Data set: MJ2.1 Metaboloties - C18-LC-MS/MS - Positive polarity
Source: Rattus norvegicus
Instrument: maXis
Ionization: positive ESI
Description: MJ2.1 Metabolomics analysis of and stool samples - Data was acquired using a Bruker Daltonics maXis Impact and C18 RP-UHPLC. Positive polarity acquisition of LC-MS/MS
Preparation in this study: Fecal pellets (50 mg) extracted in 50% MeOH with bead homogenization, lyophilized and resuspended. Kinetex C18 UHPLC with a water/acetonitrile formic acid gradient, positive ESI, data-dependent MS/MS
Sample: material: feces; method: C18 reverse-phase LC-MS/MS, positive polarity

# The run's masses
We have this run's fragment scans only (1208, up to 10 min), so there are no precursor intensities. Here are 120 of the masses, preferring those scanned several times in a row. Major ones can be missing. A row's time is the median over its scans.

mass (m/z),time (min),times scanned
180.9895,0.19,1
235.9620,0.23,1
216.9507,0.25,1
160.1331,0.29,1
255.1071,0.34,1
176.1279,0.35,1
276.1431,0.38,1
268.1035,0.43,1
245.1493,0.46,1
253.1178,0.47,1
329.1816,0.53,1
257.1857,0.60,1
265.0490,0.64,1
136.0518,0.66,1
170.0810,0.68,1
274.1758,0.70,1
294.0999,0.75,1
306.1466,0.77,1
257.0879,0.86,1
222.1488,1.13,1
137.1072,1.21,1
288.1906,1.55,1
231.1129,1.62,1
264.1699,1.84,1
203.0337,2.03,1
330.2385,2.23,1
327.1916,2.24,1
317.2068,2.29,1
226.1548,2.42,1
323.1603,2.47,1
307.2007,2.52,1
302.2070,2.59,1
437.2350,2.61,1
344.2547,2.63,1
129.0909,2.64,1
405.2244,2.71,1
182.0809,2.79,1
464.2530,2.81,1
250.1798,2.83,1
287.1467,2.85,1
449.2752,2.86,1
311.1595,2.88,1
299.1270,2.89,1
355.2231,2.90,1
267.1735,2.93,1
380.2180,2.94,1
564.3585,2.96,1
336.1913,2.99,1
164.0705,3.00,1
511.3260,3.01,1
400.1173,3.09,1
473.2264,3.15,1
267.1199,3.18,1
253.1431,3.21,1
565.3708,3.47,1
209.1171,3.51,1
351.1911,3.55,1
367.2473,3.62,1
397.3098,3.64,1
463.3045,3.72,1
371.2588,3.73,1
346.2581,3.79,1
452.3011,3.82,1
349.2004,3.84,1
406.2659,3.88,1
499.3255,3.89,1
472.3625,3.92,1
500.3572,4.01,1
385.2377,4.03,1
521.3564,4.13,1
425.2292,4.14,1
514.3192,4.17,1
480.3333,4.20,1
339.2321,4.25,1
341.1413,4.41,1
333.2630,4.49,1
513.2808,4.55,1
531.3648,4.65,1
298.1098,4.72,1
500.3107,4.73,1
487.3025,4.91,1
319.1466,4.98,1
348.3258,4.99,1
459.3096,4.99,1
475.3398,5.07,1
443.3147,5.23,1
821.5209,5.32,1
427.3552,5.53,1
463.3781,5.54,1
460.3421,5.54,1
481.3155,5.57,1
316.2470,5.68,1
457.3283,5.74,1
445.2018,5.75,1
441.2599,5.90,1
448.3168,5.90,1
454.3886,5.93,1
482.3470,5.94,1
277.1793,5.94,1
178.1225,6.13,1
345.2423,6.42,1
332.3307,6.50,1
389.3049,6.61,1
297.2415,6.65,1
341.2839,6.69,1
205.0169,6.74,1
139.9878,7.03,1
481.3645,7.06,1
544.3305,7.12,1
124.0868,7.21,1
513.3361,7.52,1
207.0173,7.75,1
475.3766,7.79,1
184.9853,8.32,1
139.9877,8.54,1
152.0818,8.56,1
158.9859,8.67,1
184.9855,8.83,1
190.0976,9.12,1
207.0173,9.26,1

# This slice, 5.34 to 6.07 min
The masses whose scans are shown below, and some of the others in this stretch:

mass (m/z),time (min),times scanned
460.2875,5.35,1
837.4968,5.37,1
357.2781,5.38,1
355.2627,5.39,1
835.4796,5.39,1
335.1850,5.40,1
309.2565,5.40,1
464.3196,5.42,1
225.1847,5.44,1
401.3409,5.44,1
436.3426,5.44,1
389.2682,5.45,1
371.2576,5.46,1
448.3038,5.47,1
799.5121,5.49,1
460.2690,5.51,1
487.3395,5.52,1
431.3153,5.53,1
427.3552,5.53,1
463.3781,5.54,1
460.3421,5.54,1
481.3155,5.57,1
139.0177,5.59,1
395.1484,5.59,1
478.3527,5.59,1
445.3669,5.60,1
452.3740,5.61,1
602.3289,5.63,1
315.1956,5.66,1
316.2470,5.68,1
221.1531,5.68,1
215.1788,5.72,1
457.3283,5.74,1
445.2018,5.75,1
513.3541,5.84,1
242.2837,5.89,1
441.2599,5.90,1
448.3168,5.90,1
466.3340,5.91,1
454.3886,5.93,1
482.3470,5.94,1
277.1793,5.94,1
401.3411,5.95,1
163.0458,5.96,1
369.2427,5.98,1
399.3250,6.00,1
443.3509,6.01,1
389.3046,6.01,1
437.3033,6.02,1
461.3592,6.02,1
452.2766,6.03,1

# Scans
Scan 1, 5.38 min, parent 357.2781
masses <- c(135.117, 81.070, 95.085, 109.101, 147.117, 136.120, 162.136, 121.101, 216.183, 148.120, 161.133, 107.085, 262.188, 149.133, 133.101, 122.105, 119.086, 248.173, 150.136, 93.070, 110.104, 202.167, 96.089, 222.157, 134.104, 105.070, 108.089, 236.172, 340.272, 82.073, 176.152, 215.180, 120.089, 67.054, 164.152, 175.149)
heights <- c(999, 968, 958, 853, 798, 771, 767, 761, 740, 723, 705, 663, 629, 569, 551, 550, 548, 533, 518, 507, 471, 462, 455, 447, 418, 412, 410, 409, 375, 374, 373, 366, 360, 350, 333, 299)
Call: Composition C24H37O2+; not identified further.

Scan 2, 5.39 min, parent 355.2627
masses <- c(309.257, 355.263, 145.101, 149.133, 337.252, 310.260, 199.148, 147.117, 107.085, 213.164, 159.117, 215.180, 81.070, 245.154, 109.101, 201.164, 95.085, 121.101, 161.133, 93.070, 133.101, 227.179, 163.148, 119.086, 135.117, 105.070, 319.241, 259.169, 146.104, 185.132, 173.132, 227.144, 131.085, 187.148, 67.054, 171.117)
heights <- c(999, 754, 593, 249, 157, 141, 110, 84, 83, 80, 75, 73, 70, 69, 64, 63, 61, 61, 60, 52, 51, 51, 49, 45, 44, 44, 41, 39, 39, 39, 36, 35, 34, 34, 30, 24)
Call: Composition C24H35O2+; not identified further.

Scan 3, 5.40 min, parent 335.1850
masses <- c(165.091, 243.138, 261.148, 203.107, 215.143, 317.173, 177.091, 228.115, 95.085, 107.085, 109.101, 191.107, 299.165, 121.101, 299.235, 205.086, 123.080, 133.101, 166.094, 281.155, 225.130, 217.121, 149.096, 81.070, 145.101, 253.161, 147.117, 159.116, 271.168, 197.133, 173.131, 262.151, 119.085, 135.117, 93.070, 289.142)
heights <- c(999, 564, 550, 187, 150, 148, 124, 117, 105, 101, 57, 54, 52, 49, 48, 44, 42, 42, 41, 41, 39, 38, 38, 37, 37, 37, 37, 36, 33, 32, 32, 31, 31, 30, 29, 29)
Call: Composition C19H27O5+; not identified further.

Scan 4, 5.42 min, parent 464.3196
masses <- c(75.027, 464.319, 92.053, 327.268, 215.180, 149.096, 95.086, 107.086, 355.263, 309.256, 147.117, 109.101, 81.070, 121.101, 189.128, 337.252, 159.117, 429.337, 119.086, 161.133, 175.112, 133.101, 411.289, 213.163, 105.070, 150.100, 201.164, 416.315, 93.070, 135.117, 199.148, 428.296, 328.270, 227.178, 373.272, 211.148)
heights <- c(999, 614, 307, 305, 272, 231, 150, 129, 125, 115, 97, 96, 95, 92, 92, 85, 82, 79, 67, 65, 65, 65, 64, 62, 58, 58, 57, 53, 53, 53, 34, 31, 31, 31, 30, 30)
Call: Ion formula probably C27H46NO3S+.

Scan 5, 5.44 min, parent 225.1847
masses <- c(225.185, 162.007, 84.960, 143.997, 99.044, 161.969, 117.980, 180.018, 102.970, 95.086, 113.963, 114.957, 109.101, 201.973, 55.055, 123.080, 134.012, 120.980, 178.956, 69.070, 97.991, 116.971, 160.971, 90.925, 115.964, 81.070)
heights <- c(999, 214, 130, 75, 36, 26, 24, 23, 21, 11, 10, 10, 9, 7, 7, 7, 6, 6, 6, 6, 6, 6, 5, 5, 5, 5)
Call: Ion formula probably C14H25O2+. This spectrum alone may not be enough to confirm it.

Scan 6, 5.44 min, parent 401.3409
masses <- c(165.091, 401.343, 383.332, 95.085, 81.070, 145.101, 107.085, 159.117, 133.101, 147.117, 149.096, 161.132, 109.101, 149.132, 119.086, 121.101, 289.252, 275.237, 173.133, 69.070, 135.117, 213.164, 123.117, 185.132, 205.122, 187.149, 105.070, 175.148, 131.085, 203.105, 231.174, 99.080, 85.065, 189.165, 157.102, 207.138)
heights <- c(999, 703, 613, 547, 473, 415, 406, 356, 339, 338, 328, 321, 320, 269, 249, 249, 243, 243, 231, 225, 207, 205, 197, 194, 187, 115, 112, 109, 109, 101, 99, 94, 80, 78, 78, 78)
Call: Composition C27H45O2+; not identified further.

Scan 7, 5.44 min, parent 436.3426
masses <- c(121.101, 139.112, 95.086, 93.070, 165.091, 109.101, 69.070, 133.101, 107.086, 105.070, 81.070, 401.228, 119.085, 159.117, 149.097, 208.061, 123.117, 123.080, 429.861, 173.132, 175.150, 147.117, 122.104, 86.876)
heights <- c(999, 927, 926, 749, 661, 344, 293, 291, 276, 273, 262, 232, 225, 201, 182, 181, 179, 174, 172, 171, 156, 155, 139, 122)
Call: Composition C26H46NO4+; not identified further.
Possible structures for C26H42O4 [M+NH4]+ (probability): Maxacalcitol, C=C1C(=CC=C2CCCC3(C)C2CCC3C(C)OCCC(C)(C)O)CC(O)CC1O 0.36; not listed 0.64

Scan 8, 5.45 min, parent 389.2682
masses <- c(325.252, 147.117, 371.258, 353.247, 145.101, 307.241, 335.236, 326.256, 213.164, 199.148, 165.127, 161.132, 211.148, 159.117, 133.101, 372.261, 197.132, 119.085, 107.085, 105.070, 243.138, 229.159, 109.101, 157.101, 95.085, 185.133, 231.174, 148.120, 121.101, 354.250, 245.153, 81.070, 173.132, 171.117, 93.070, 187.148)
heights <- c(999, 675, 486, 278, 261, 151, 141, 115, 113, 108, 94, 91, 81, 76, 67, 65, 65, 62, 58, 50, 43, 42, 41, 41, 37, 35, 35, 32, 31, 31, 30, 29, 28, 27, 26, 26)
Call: Composition C24H37O4+; not identified further.

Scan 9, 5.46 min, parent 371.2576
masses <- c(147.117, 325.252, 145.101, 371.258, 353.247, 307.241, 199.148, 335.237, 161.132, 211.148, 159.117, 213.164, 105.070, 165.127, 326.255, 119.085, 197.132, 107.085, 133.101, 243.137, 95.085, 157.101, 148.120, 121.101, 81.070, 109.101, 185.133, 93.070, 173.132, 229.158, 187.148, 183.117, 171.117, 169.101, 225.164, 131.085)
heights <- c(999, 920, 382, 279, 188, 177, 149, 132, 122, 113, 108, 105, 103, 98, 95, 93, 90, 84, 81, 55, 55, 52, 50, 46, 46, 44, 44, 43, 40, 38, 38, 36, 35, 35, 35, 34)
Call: Composition C24H35O3+; not identified further.

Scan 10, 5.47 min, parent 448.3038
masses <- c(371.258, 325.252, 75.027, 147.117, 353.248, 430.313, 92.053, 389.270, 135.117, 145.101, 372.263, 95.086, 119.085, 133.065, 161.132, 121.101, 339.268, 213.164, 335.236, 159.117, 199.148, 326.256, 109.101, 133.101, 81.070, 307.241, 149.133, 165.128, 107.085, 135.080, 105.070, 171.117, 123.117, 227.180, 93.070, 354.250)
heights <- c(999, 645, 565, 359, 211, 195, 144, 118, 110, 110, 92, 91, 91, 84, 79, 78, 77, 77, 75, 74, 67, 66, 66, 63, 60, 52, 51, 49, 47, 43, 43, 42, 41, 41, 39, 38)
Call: Ion C26H42NO5+, likely [M+NH4]+ of C26H38O5; structure open.

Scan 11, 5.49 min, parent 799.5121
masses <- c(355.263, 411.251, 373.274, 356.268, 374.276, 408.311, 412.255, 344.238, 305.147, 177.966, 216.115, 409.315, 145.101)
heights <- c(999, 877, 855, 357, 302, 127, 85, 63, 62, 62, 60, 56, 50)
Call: Ion formula probably C48H72NaO8+.

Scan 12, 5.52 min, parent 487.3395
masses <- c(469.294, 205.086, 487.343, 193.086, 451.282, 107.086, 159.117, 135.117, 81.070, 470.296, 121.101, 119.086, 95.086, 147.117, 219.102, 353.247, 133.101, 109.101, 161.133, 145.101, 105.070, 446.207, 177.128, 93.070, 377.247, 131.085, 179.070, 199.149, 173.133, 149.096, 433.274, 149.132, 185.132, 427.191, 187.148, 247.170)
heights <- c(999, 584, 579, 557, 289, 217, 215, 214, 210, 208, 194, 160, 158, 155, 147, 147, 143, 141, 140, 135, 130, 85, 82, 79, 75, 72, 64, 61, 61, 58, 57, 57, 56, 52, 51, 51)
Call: Fragments with one fitting formula: 159.117 C12H15+, 135.117 C10H15+, 121.101 C9H13+, 107.086 C8H11+, 81.070 C6H9+.

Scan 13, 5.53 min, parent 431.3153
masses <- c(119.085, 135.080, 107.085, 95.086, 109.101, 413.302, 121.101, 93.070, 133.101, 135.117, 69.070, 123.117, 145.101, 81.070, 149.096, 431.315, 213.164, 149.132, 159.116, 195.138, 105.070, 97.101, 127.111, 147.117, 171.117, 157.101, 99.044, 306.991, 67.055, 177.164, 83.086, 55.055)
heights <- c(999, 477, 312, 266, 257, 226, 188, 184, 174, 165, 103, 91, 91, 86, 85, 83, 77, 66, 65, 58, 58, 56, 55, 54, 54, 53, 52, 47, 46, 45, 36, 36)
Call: Composition C27H43O4+; not identified further.
Possible structures for C27H42O4 [M+H]+ (probability): Eichlerialactone, C=C(C)C1CCC2(C)C(CCC3C(C4(C)CCC(=O)O4)CCC32C)C1(C)CCC(=O)O 0.09; C=C1C2CC3C(C(C)C)C(CC)CC3(C)CC2C(C)=CCC2C(C)OC(=O)C(O)C12O 0.03; not listed 0.88

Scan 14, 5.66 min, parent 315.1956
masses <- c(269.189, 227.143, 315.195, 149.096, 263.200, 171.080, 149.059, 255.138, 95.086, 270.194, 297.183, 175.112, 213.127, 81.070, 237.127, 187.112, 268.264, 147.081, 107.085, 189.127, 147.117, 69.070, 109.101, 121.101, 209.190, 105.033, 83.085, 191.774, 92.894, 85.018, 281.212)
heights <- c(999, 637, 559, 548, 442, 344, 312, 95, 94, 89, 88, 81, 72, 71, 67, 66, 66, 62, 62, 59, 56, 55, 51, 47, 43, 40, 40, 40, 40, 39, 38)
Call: Composition C20H27O3+; not identified further.

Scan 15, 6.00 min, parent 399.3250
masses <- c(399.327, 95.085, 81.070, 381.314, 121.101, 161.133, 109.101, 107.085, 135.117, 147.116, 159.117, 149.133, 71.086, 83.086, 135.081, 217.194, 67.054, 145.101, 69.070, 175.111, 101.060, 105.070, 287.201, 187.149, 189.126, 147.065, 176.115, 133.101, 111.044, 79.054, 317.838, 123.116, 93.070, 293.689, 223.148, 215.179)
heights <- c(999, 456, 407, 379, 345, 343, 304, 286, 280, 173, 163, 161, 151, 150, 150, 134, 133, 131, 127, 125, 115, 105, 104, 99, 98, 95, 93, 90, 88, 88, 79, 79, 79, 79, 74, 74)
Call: Composition C27H43O2+; not identified further.

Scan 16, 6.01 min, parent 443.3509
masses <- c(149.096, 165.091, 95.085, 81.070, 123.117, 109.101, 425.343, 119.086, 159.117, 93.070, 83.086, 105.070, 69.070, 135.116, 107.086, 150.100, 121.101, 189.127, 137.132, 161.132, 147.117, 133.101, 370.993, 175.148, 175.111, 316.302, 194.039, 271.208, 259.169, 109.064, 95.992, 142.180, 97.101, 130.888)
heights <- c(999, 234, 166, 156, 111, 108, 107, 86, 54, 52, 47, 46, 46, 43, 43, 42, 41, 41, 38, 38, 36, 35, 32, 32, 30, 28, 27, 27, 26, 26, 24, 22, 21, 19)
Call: Composition C29H47O3+; not identified further.

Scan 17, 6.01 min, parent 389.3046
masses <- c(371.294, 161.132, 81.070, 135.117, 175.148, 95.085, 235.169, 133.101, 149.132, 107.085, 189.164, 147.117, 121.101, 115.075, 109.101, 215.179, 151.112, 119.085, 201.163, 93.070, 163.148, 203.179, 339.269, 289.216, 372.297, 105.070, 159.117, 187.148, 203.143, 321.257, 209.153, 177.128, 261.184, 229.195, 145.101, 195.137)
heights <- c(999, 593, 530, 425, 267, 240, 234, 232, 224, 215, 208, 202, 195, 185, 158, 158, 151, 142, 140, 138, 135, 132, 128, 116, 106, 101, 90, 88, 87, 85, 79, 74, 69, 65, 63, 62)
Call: Composition C25H41O3+; not identified further.
Possible structures for C25H42O4 [M+H-H2O]+ (probability): Methyl Deoxycholate, COC(=O)CCC(C)C1CCC2C3CCC4CC(O)CCC4(C)C3CC(O)C12C 0.23; COC1CCC2(C)C(CCC3C2CC(O)C2(C)C(C(C)CCC(=O)O)CCC32)C1 0.03; not listed 0.74

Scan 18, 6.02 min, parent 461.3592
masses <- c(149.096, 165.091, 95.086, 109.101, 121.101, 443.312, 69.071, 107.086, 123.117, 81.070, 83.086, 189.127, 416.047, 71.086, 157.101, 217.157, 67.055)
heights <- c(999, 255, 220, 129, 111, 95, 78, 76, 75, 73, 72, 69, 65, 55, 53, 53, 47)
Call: Ion C29H49O4+, likely [M+H]+ of C29H48O4; structure open.
Possible structures for C29H48O4 [M+H]+ (probability): 13'-carboxy-alpha-tocopherol, Cc1c(C)c2c(c(C)c1O)CCC(C)(CCCC(C)CCCC(C)CCCC(C)C(=O)O)O2 0.44; CC(=CCCC(C)(O)CCc1c(C)c(O)c(C)c(C)c1O)CCC=C(C)CCCC(C)(C)O 0.04; Cc1c(C)c2c(c(C)c1O)CC1(OO1)C(C)(CCCC(C)CCCC(C)CCCC(C)C)O2 0.03; not listed 0.49

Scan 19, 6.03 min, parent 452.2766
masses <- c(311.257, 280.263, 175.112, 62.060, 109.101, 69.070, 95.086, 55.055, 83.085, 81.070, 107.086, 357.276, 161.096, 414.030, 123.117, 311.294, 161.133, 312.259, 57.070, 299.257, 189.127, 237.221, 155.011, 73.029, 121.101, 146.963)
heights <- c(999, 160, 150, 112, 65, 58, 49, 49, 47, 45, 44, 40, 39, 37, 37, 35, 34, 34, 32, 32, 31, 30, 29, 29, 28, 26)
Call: Lipid: LPE 16:1 (C21H42NO7P, [M+H]+).

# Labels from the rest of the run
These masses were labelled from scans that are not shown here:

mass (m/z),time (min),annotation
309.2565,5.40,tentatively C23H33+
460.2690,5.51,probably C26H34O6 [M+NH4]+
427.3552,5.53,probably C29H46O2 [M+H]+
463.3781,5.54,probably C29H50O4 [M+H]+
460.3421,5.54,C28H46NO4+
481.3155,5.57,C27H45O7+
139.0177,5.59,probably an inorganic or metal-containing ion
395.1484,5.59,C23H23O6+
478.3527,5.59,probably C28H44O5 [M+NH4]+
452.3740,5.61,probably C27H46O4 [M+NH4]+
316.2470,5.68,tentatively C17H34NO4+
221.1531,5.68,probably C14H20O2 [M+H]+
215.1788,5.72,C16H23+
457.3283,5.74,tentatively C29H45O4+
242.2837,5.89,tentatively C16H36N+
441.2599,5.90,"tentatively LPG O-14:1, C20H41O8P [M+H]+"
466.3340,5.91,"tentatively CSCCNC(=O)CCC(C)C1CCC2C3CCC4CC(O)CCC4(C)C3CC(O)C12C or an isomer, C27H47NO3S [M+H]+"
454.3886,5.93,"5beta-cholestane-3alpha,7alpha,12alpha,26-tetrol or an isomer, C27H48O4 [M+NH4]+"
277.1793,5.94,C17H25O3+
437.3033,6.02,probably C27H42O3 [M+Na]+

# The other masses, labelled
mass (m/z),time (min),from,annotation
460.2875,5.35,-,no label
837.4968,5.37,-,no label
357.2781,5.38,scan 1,C24H37O2+
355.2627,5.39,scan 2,C24H35O2+
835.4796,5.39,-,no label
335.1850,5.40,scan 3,C19H27O5+
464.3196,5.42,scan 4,tentatively C27H46NO3S+
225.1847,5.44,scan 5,tentatively C14H25O2+
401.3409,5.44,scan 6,C27H45O2+
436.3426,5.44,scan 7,C26H46NO4+
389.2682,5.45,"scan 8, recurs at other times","C24H37O4+ (perhaps background, or a peak's tail)"
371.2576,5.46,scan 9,C24H35O3+
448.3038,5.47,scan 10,probably C26H38O5 [M+NH4]+
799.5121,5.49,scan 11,tentatively C48H72NaO8+
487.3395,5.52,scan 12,no label
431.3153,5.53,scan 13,C27H43O4+
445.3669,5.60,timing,probably [M+H-H2O]+ of the molecule that gives 463.3781 (C29H50O4)
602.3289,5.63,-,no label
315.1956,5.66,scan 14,C20H27O3+
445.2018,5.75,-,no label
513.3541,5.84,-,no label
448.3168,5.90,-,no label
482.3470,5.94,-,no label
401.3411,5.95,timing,probably [M+H-2H2O]+ of the molecule that gives 454.3886 (C27H48O4)
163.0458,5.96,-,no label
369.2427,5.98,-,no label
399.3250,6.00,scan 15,C27H43O2+
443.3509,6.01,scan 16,C29H47O3+
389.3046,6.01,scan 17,C25H41O3+
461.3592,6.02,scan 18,probably C29H48O4 [M+H]+
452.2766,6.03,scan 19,"LPE 16:1, C21H42NO7P [M+H]+"

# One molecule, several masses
- At 5.54 min, 2 masses probably come from one molecule, C29H50O4: 463.3781 [M+H]+ and 445.3669 [M+H-H2O]+.
- At 5.93 min, 2 masses probably come from one molecule, 5beta-cholestane-3alpha,7alpha,12alpha,26-tetrol or an isomer (C27H48O4): 454.3886 [M+NH4]+ and 401.3411 [M+H-2H2O]+.